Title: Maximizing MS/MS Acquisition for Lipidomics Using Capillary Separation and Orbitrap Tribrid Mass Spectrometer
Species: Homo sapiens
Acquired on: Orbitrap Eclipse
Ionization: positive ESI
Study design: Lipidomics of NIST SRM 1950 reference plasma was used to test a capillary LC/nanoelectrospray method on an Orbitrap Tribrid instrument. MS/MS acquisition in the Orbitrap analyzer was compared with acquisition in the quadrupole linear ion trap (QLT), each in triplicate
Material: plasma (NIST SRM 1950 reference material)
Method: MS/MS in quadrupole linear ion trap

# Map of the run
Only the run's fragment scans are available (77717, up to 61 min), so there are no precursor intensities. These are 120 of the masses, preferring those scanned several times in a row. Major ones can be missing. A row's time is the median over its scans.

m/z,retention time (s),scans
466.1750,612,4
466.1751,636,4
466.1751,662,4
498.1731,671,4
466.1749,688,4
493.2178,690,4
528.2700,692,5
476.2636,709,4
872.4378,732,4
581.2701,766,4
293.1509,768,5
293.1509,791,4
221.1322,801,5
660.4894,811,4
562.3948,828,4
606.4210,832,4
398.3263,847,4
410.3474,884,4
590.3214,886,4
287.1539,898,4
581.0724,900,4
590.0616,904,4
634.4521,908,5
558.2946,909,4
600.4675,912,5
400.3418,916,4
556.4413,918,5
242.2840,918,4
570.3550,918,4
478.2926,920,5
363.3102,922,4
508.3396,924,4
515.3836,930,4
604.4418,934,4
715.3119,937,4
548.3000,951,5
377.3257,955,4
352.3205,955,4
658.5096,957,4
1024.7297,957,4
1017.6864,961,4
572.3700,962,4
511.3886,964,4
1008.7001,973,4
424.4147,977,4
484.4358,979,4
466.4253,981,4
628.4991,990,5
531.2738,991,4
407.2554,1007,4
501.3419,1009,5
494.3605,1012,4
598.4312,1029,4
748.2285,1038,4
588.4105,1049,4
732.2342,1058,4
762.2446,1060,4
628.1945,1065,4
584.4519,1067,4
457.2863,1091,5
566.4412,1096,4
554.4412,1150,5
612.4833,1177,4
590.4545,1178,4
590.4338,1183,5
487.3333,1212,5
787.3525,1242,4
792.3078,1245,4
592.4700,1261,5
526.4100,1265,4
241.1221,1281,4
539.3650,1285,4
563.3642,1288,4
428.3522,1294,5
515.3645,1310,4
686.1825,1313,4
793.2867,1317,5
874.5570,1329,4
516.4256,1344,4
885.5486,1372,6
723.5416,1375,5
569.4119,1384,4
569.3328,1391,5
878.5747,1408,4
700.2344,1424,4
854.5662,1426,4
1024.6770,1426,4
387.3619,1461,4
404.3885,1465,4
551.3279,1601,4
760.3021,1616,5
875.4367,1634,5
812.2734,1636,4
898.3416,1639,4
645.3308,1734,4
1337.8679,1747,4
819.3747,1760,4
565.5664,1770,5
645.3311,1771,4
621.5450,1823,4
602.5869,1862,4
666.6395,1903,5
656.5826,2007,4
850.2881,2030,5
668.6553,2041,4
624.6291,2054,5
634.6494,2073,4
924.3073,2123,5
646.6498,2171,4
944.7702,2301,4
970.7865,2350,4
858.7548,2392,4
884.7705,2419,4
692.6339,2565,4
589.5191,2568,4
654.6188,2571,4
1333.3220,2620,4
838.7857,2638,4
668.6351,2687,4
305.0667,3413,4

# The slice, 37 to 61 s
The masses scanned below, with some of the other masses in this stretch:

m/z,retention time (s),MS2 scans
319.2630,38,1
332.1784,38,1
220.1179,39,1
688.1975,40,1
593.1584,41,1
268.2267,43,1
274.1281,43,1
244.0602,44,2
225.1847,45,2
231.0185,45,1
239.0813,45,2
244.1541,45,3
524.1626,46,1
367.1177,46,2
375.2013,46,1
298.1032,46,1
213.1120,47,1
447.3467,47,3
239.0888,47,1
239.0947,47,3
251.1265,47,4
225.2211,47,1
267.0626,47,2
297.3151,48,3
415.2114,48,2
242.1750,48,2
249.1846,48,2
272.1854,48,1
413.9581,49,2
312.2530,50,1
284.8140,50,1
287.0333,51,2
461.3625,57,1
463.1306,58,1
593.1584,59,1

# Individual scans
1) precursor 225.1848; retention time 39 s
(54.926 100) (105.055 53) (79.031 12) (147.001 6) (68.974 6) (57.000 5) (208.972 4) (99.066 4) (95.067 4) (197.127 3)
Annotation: The ion is C14H25O2+. This scan alone may not settle the call. Some main peaks are unassigned, so the spectrum may be mixed.

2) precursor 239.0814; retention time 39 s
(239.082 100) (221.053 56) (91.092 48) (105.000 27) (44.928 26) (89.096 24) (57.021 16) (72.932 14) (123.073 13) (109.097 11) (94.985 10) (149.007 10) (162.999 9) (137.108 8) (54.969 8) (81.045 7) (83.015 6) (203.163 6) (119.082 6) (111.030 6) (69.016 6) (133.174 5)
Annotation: Formula: undetermined. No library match.

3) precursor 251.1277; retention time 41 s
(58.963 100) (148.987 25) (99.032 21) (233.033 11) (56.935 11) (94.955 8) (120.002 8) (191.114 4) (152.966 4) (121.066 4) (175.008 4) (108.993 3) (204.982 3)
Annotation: The ion is C14H19O4+. This scan alone may not settle the call. Some main peaks are unassigned, so the spectrum may be mixed.

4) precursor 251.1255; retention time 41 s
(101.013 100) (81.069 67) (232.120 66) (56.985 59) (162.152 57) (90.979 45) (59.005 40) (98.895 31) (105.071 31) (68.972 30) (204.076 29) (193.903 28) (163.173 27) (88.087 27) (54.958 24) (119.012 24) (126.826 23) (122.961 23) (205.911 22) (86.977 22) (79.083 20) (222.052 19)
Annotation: Formula: undetermined. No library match.

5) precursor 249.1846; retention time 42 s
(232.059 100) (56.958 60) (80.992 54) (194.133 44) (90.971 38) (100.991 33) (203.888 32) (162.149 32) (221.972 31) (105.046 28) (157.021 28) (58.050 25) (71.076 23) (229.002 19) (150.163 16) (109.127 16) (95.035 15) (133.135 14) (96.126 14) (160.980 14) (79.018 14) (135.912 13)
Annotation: Formula: undetermined. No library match.

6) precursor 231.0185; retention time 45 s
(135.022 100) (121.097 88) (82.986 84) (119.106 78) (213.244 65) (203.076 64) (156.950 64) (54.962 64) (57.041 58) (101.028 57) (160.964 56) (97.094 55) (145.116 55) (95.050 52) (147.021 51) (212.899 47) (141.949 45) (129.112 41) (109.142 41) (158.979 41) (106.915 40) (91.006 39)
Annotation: Formula: undetermined. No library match.

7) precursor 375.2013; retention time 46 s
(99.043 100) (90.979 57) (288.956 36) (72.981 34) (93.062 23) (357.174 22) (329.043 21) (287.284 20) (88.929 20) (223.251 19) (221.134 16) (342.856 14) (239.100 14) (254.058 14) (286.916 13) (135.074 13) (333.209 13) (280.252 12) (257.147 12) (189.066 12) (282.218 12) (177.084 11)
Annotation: Best ion formula, uncertain: C18H31O8+. Some main peaks are unassigned, so the spectrum may be mixed.

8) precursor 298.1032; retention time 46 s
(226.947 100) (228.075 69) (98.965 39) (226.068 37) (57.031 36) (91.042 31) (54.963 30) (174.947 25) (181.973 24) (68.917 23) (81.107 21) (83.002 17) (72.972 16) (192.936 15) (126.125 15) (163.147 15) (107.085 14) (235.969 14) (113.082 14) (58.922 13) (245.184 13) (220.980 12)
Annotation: Formula: undetermined. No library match.

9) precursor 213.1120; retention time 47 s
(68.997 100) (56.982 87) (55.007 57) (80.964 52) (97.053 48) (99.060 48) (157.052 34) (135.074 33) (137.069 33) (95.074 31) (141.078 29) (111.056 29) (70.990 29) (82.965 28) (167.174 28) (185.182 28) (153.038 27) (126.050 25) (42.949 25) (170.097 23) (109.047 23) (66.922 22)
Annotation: Best ion formula, uncertain: C11H17O4+. Some main peaks are unassigned, so the spectrum may be mixed.

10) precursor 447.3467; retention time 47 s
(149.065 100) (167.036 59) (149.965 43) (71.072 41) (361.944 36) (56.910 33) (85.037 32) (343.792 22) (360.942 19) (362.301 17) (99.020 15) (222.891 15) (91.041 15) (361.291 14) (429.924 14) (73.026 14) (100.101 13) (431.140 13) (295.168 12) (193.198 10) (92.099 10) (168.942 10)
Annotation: Best ion formula, uncertain: C28H47O4+. Some main peaks are unassigned, so the spectrum may be mixed.

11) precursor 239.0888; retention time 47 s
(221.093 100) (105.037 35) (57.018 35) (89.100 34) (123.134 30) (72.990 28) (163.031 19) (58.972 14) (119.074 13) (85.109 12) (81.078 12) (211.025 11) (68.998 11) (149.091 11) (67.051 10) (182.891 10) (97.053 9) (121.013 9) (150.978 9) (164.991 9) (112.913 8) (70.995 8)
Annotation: Best ion formula, uncertain: C10H16NaO5+. Another ion of the same compound would help confirm this. Some main peaks are unassigned, so the spectrum may be mixed.

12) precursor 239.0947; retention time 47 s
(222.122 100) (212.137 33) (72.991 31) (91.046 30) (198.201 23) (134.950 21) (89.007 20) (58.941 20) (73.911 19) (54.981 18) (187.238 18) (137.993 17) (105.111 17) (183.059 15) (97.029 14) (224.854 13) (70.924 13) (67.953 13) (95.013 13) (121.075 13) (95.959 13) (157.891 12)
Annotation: Formula: undetermined. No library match.

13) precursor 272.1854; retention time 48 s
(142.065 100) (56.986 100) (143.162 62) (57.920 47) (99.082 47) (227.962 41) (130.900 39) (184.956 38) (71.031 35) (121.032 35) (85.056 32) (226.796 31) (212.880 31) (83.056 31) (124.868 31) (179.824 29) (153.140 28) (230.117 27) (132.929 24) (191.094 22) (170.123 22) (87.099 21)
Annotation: Best ion formula, uncertain: C14H26NO4+. Some main peaks are unassigned, so the spectrum may be mixed.

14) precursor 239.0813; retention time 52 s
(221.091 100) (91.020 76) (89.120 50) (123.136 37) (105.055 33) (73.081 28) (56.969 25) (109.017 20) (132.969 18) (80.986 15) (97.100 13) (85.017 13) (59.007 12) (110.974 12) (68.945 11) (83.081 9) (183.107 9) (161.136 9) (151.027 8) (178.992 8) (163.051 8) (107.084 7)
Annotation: Formula: undetermined. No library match.

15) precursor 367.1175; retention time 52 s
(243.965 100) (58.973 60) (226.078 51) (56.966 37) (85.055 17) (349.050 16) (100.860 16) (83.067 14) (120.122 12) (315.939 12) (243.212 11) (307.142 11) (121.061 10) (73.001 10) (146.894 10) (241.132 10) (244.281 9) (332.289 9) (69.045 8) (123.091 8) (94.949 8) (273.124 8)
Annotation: Formula: undetermined. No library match.

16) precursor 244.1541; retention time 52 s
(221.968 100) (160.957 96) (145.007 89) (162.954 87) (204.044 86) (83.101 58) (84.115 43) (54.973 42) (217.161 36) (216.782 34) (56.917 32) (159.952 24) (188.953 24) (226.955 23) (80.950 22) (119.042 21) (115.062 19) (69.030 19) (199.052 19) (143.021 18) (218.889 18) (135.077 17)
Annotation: Best ion formula, uncertain: C12H22NO4+. Some main peaks are unassigned, so the spectrum may be mixed.

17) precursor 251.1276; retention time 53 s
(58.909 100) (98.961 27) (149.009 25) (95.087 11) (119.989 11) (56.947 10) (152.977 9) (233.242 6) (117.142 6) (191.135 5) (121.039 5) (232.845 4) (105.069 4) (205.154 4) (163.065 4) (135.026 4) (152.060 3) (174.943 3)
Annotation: The ion is C14H19O4+. This scan alone may not settle the call. Some main peaks are unassigned, so the spectrum may be mixed.

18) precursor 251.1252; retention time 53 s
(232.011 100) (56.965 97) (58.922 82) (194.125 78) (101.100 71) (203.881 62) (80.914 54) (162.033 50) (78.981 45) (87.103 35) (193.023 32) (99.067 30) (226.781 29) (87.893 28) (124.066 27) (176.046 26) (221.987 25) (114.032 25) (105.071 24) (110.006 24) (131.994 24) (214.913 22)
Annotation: Best ion formula, uncertain: C12H20NaO4+. This scan alone may not settle the call. Some main peaks are unassigned, so the spectrum may be mixed.

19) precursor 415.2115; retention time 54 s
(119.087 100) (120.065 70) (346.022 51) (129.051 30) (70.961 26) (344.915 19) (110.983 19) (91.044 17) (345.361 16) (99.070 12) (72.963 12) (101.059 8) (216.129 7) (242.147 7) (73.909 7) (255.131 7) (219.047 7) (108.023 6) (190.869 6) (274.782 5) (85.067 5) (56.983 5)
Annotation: Formula: undetermined. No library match.

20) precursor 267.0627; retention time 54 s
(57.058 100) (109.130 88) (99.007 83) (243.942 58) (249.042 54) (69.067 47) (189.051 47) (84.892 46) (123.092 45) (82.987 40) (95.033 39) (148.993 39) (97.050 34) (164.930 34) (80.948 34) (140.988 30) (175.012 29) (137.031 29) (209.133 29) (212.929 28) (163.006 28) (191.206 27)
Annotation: Formula: undetermined. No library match.

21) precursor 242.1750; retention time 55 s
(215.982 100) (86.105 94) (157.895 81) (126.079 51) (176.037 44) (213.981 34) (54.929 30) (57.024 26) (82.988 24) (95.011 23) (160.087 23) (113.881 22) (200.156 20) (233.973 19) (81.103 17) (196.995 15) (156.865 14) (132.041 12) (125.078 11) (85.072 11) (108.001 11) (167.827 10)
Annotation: Best ion formula, uncertain: C13H24NO3+. This scan alone may not settle the call. Some main peaks are unassigned, so the spectrum may be mixed.

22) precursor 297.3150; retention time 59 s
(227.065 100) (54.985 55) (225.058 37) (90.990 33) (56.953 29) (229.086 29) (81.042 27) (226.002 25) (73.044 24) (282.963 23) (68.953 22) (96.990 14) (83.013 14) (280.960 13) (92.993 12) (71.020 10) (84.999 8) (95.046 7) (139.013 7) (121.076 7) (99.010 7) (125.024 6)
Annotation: Formula: undetermined. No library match.

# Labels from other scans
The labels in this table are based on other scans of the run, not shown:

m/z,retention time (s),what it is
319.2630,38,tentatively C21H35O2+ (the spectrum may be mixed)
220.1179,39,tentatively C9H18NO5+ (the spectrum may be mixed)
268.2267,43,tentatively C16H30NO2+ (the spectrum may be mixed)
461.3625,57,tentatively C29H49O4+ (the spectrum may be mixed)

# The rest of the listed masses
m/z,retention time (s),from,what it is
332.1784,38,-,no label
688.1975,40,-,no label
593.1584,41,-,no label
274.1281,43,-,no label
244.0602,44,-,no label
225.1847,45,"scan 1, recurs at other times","probably C14H25O2+ (the spectrum may be mixed) (perhaps background, or a peak's tail)"
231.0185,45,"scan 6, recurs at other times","no label (perhaps background, or a peak's tail)"
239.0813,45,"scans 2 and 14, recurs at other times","no label (perhaps background, or a peak's tail)"
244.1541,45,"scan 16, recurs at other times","tentatively C12H22NO4+ (the spectrum may be mixed) (perhaps background, or a peak's tail)"
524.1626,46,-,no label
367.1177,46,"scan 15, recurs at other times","no label (perhaps background, or a peak's tail)"
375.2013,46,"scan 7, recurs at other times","tentatively C18H31O8+ (the spectrum may be mixed) (perhaps background, or a peak's tail)"
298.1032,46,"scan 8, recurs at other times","no label (perhaps background, or a peak's tail)"
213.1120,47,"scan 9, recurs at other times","tentatively C11H17O4+ (the spectrum may be mixed) (perhaps background, or a peak's tail)"
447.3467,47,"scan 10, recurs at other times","tentatively C28H47O4+ (the spectrum may be mixed) (perhaps background, or a peak's tail)"
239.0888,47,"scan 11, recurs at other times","tentatively C10H16NaO5+ (the spectrum may be mixed) (perhaps background, or a peak's tail)"
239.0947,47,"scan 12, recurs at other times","no label (perhaps background, or a peak's tail)"
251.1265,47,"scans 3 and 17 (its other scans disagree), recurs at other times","probably C14H19O4+ (the spectrum may be mixed) (perhaps background, or a peak's tail)"
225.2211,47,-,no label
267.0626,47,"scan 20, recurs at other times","no label (perhaps background, or a peak's tail)"
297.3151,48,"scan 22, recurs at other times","no label (perhaps background, or a peak's tail)"
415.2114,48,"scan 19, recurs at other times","no label (perhaps background, or a peak's tail)"
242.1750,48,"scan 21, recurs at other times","tentatively C13H24NO3+ (the spectrum may be mixed) (perhaps background, or a peak's tail)"
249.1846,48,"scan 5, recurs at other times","no label (perhaps background, or a peak's tail)"
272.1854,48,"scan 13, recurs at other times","tentatively C14H26NO4+ (the spectrum may be mixed) (perhaps background, or a peak's tail)"
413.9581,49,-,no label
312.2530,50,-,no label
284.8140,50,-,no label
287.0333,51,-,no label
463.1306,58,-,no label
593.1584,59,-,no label